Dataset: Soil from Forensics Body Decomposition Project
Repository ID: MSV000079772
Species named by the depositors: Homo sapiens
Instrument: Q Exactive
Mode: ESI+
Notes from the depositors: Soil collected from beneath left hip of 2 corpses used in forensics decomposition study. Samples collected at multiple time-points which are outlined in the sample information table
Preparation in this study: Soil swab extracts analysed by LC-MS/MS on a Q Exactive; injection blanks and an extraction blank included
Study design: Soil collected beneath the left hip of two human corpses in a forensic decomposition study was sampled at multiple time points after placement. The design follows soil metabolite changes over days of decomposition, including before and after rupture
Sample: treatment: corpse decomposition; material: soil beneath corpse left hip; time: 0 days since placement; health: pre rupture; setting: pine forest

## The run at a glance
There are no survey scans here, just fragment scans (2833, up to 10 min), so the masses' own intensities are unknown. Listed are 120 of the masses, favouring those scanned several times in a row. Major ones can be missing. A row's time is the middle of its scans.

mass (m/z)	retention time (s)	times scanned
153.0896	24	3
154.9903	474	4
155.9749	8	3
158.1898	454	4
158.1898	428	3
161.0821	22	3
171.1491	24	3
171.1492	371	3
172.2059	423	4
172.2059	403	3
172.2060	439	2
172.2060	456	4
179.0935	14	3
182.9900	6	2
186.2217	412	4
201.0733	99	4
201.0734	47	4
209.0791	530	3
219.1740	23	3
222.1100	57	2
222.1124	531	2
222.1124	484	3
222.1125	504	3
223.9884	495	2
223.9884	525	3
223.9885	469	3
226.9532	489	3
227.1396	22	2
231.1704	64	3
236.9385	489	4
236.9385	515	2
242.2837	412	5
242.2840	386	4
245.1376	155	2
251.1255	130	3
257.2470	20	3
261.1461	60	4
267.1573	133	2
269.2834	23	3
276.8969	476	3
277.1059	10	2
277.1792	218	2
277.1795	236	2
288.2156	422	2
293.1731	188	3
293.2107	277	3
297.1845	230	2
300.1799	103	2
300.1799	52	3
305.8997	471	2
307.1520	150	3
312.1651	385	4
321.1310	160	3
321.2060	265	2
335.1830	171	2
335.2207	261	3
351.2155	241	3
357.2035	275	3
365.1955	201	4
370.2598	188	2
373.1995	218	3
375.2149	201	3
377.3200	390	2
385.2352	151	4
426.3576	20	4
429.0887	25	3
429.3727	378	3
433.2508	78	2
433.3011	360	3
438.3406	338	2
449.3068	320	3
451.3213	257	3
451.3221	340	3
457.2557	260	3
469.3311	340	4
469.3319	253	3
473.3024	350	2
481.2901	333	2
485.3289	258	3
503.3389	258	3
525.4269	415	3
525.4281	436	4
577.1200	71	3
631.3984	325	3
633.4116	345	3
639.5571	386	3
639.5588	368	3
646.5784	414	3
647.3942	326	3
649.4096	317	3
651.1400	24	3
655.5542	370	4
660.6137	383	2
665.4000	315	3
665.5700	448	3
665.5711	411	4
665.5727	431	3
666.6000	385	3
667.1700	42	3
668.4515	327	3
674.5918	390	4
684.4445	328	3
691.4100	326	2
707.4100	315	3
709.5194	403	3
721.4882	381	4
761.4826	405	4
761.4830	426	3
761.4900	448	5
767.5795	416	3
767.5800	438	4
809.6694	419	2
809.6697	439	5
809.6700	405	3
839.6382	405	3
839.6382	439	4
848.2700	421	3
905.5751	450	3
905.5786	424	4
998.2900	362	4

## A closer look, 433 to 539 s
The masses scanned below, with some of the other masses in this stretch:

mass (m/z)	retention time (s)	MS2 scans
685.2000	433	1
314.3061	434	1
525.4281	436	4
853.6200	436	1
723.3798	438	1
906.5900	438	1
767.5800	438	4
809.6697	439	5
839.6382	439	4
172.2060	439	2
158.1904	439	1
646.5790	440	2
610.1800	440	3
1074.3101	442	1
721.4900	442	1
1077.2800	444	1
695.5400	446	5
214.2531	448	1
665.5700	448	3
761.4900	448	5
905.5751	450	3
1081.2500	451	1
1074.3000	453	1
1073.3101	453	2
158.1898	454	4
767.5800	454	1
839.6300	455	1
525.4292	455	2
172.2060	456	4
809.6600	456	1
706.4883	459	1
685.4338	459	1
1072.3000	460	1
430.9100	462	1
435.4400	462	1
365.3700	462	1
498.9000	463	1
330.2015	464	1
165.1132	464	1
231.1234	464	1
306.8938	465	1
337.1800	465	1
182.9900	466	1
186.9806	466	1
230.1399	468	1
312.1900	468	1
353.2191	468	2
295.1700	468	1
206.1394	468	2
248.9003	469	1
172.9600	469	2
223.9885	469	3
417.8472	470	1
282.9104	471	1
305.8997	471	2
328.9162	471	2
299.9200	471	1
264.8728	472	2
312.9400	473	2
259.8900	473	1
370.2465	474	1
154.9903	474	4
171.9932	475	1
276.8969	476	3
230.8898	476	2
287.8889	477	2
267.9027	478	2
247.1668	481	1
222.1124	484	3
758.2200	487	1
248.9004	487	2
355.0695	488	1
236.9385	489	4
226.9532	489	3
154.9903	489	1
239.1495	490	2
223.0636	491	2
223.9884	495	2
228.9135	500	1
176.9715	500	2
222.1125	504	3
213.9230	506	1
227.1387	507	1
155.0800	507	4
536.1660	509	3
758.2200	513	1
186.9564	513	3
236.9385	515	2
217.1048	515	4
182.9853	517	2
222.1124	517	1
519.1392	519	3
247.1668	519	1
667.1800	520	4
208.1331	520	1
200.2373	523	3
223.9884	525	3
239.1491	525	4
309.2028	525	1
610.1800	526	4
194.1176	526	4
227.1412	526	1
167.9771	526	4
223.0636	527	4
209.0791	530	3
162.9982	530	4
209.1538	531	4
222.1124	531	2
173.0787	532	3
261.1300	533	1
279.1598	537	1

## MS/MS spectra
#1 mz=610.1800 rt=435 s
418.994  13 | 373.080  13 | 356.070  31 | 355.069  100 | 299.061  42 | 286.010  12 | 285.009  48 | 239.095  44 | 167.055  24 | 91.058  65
Reads as siloxane background ion. Estimated probability 0.95.

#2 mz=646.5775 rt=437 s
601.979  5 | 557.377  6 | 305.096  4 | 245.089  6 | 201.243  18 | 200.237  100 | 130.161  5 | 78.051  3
Ranked ion formulas (unconfirmed): C41H76NO4+ 0.39.

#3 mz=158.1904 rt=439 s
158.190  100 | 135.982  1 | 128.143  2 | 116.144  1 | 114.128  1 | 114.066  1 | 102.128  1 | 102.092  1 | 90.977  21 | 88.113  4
Ion formula probably C10H24N+. This spectrum alone may not be enough to confirm it.

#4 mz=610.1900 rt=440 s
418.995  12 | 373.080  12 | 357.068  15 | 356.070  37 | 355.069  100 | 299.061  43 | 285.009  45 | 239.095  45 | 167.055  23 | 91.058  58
Reads as siloxane background ion. Estimated probability 0.95.

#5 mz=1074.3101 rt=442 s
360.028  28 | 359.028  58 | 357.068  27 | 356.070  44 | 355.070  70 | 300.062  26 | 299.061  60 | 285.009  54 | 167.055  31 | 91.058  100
Reads as siloxane background ion. Estimated probability 0.95.

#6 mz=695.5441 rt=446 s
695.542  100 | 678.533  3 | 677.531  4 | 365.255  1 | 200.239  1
Reads as inorganic or metal-containing ion. A better scan would help confirm this. Estimated probability 0.52.

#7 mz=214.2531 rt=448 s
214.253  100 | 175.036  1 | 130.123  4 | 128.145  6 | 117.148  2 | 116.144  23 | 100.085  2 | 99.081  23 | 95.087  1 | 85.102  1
Composition C14H32N+; not identified further.

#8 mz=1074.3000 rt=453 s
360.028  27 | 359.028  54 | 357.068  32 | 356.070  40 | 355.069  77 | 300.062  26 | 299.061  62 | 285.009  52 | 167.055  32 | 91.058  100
Reads as siloxane background ion. Estimated probability 0.95.

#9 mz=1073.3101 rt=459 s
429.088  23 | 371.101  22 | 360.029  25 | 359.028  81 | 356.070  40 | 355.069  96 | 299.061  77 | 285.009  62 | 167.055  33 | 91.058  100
Reads as siloxane background ion. Estimated probability 0.95.

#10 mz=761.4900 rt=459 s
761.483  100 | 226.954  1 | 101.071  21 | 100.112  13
Fragments with one fitting formula: 101.071 C4H9N2O+, 100.112 C6H14N+.

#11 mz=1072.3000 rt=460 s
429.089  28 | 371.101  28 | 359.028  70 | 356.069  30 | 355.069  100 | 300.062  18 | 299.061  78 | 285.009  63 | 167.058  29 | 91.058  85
Reads as siloxane background ion. Estimated probability 0.95.

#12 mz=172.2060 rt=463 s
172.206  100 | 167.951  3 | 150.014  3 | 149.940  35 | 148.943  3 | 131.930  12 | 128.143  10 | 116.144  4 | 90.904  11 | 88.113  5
Ion formula probably C11H26N+.

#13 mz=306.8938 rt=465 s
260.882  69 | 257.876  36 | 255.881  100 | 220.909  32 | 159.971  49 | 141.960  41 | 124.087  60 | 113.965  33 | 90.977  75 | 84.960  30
Unknown.

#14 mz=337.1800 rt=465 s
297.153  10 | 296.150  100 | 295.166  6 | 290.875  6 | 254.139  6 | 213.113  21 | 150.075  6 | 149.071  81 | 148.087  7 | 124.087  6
Fragments with one fitting formula: 148.087 C8H10N3+, 124.087 C6H10N3+.

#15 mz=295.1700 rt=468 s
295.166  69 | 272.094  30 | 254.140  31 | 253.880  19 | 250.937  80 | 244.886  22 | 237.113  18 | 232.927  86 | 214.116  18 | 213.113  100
No confident match or formula.

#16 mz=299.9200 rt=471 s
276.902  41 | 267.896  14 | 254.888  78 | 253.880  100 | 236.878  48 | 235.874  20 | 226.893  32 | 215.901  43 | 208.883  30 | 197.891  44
Reads as inorganic or metal-containing ion. Estimated probability 0.80.

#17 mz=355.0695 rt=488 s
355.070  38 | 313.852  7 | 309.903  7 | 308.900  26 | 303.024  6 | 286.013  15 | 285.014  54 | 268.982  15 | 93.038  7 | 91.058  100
Reads as siloxane background ion. Estimated probability 0.95.

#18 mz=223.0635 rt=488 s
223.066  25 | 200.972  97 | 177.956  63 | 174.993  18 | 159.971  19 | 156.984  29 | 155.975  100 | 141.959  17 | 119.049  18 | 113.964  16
Reads as inorganic or metal-containing ion. Estimated probability 0.80.

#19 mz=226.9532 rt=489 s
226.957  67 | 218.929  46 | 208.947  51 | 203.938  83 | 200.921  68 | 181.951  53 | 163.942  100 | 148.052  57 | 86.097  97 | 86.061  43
Reads as salt cluster ion. Estimated probability 0.80.

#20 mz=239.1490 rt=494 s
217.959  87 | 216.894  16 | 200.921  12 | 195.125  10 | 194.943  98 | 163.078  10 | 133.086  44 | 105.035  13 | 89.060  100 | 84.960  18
[M+H]+ of C10H22O6; probably pentaethylene glycol, OCCOCCOCCOCCOCCO or a near isomer. Some main peaks are unassigned, so the spectrum may be mixed.

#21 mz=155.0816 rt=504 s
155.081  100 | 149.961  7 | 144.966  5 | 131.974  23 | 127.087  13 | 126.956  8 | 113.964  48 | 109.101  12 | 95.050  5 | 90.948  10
Ion formula probably C7H11N2O2+.

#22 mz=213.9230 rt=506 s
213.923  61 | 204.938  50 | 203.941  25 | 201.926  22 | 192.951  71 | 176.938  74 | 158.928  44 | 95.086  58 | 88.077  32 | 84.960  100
Reads as inorganic or metal-containing ion. Estimated probability 0.80.

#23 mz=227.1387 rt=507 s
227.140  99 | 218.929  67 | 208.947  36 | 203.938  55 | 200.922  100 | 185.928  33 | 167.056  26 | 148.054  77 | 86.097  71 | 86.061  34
Ion formula probably C11H19N2O3+. This spectrum alone may not be enough to confirm it. Some main peaks are unassigned, so the spectrum may be mixed.

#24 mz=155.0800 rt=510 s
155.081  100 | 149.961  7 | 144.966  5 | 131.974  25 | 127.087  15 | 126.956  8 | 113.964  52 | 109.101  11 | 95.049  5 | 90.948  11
Fragments with one fitting formula: 95.049 C6H7O+.

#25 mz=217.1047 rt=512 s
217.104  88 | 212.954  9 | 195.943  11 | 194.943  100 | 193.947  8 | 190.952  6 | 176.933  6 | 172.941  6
Reads as inorganic or metal-containing ion. Estimated probability 0.80.

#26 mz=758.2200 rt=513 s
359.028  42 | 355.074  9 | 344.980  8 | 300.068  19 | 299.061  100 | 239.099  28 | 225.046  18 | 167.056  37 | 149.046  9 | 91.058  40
Reads as siloxane background ion. Estimated probability 0.95.

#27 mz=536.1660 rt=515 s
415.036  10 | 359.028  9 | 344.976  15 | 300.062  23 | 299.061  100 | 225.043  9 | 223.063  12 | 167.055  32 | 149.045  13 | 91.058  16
Reads as siloxane background ion. Estimated probability 0.95.

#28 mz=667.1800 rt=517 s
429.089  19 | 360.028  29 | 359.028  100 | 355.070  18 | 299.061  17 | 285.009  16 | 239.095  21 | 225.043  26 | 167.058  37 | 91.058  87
Reads as siloxane background ion. Estimated probability 0.95.

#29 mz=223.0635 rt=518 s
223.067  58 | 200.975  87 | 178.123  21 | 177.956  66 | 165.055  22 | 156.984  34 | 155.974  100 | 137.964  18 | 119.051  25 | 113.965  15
Not annotated.

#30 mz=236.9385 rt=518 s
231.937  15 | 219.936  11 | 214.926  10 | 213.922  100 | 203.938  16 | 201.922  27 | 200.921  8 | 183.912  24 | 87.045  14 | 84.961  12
Reads as inorganic or metal-containing ion. Estimated probability 0.80.

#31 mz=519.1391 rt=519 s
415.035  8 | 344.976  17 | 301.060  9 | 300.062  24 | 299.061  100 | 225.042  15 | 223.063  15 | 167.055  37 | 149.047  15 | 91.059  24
Reads as siloxane background ion. Estimated probability 0.95.

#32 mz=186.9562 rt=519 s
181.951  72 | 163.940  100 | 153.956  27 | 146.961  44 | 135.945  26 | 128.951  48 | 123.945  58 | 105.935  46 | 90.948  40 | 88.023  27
Reads as inorganic or metal-containing ion. Estimated probability 0.80.

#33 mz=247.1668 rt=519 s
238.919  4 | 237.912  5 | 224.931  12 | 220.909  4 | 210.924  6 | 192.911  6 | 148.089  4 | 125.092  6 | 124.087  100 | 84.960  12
Ion formula probably C12H19N6+. Estimated probability 0.68.
Fragment ions:
124.087 C6H10N3+

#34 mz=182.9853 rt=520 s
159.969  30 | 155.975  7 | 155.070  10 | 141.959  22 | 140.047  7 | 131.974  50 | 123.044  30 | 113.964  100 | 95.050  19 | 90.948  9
Reads as iron adduct ion (FeC5H7N2O2+). Estimated probability 0.78.

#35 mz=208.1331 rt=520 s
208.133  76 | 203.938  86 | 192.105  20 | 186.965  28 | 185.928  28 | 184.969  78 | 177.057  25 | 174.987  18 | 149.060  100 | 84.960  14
Ion formula probably C12H18NO2+. Some main peaks are unassigned, so the spectrum may be mixed.

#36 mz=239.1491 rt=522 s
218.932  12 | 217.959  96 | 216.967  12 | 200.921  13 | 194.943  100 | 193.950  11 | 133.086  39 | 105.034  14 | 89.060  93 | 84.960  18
Composition C10H23O6+; not identified further. Some main peaks are unassigned, so the spectrum may be mixed.

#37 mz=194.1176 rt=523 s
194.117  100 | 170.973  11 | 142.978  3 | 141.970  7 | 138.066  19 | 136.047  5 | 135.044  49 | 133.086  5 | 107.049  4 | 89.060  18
Ion formula probably C11H16NO2+. A better scan would help confirm this. Estimated probability 0.90.
Fragment ions:
194.117 precursor
135.044 C8H7O2+ (loss of C3H9N)
107.049 C7H7O+ (loss of C4H9NO)

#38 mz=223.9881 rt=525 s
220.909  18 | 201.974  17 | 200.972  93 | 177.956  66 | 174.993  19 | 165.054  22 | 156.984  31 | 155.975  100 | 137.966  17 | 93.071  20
Reads as inorganic or metal-containing ion. Estimated probability 0.80.

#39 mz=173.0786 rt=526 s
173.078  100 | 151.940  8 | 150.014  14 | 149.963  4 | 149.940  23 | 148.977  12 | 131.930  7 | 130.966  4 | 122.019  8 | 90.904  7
Ion formula probably C6H14NaO4+. This spectrum alone may not be enough to confirm it.

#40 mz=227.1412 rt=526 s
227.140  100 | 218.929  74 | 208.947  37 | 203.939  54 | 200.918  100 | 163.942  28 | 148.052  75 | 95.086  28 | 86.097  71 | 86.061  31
Ion formula probably C11H19N2O3+.

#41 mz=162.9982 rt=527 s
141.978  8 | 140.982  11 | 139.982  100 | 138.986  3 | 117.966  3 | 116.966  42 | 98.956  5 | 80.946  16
Reads as inorganic or metal-containing ion. Estimated probability 0.80.

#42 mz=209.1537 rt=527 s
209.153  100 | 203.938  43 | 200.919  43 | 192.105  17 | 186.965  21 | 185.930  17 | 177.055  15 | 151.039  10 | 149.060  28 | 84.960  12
Ion formula probably C13H21O2+. Some main peaks are unassigned, so the spectrum may be mixed.

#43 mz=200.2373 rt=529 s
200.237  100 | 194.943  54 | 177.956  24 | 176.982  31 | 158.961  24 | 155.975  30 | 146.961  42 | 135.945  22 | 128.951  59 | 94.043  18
Reads as inorganic or metal-containing ion. Estimated probability 0.80.

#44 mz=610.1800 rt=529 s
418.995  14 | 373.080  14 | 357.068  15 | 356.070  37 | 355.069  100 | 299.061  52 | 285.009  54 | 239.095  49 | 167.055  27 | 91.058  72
Reads as siloxane background ion. Estimated probability 0.95.

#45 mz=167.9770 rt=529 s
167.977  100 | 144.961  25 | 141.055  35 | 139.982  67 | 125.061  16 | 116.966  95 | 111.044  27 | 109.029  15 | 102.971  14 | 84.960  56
Reads as inorganic or metal-containing ion. Estimated probability 0.80.

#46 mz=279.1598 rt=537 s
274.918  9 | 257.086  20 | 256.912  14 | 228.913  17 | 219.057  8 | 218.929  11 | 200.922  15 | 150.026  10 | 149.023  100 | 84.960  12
Ion C16H23O4+, likely [M+H]+ of C16H22O4; structure open.

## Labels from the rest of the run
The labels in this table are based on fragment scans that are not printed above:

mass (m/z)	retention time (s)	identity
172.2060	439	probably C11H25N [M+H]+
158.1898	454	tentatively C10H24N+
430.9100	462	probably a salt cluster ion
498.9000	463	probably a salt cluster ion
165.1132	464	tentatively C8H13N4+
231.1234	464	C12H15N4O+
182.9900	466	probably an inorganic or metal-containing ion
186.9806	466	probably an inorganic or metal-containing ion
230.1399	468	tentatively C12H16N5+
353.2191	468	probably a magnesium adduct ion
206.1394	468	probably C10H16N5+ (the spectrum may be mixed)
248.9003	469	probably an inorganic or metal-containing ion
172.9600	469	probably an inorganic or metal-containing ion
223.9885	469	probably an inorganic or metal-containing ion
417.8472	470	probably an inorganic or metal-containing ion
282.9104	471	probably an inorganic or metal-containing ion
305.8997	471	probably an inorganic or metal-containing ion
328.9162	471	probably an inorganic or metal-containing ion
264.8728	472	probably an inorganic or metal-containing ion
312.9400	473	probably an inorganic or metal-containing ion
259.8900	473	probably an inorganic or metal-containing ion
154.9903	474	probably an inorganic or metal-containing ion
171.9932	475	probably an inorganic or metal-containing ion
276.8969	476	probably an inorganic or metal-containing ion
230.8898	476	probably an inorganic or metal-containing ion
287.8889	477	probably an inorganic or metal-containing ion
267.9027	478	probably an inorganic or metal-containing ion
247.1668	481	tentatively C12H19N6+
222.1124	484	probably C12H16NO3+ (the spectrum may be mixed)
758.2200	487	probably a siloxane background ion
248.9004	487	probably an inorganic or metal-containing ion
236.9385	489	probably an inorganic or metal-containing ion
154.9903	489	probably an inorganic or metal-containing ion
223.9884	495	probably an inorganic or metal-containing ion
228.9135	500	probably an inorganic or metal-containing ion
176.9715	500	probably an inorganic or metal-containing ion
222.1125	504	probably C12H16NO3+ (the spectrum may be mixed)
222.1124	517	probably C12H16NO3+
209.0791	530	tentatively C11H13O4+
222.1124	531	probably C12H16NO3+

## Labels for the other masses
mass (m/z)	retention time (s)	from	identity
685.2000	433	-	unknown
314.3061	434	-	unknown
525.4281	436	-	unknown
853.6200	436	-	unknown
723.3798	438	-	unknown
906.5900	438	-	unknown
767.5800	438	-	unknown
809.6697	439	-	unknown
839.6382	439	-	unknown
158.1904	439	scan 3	tentatively C10H24N+
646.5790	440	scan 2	unknown
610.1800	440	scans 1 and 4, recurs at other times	probably a siloxane background ion (perhaps background, or a peak's tail)
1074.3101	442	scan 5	probably a siloxane background ion
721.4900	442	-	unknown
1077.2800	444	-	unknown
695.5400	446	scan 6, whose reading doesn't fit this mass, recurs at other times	unknown (perhaps background, or a peak's tail)
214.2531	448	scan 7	probably C14H32N+
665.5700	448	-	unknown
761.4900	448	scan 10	unknown
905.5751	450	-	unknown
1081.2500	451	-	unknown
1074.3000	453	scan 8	probably a siloxane background ion
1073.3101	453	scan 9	probably a siloxane background ion
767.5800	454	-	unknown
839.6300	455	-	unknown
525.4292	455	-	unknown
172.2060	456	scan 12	tentatively C11H26N+
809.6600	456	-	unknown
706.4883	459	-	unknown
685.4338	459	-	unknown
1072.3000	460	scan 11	probably a siloxane background ion
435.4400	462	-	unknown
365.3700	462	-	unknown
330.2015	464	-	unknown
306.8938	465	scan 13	unknown
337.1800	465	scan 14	unknown
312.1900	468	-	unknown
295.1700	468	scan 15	unknown
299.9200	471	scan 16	probably an inorganic or metal-containing ion
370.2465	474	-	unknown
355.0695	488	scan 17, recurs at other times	probably a siloxane background ion (perhaps background, or a peak's tail)
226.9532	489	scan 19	probably a salt cluster ion
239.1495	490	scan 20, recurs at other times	likely pentaethylene glycol or an isomer, C10H22O6 [M+H]+ (the spectrum may be mixed), usually a lab contaminant (perhaps background, or a peak's tail)
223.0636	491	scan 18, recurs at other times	probably an inorganic or metal-containing ion (perhaps background, or a peak's tail)
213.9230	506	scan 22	probably an inorganic or metal-containing ion
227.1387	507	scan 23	tentatively C11H19N2O3+ (the spectrum may be mixed)
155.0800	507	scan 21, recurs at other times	tentatively C7H11N2O2+ (perhaps background, or a peak's tail)
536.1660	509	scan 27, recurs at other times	probably a siloxane background ion (perhaps background, or a peak's tail)
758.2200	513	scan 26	probably a siloxane background ion
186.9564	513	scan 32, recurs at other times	probably an inorganic or metal-containing ion (perhaps background, or a peak's tail)
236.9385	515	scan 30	probably an inorganic or metal-containing ion
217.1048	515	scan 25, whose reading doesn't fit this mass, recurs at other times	unknown (perhaps background, or a peak's tail)
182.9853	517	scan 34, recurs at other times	probably an iron adduct ion (perhaps background, or a peak's tail)
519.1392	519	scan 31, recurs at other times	probably a siloxane background ion (perhaps background, or a peak's tail)
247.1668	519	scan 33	tentatively C12H19N6+
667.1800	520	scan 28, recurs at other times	probably a siloxane background ion (perhaps background, or a peak's tail)
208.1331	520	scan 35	tentatively C12H18NO2+ (the spectrum may be mixed)
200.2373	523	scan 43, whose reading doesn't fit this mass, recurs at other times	unknown (perhaps background, or a peak's tail)
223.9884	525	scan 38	probably an inorganic or metal-containing ion
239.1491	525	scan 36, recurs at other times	probably C10H23O6+ (the spectrum may be mixed) (perhaps background, or a peak's tail)
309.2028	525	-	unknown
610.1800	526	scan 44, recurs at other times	probably a siloxane background ion (perhaps background, or a peak's tail)
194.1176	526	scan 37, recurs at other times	tentatively C11H16NO2+ (perhaps background, or a peak's tail)
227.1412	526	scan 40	tentatively C11H19N2O3+
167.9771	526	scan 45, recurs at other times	probably an inorganic or metal-containing ion (perhaps background, or a peak's tail)
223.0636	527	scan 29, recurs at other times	unknown (perhaps background, or a peak's tail)
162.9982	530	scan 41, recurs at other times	probably an inorganic or metal-containing ion (perhaps background, or a peak's tail)
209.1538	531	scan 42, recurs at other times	tentatively C13H21O2+ (the spectrum may be mixed) (perhaps background, or a peak's tail)
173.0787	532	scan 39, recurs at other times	tentatively C6H14NaO4+ (perhaps background, or a peak's tail)
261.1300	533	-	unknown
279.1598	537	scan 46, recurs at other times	probably C16H22O4 [M+H]+ (perhaps background, or a peak's tail)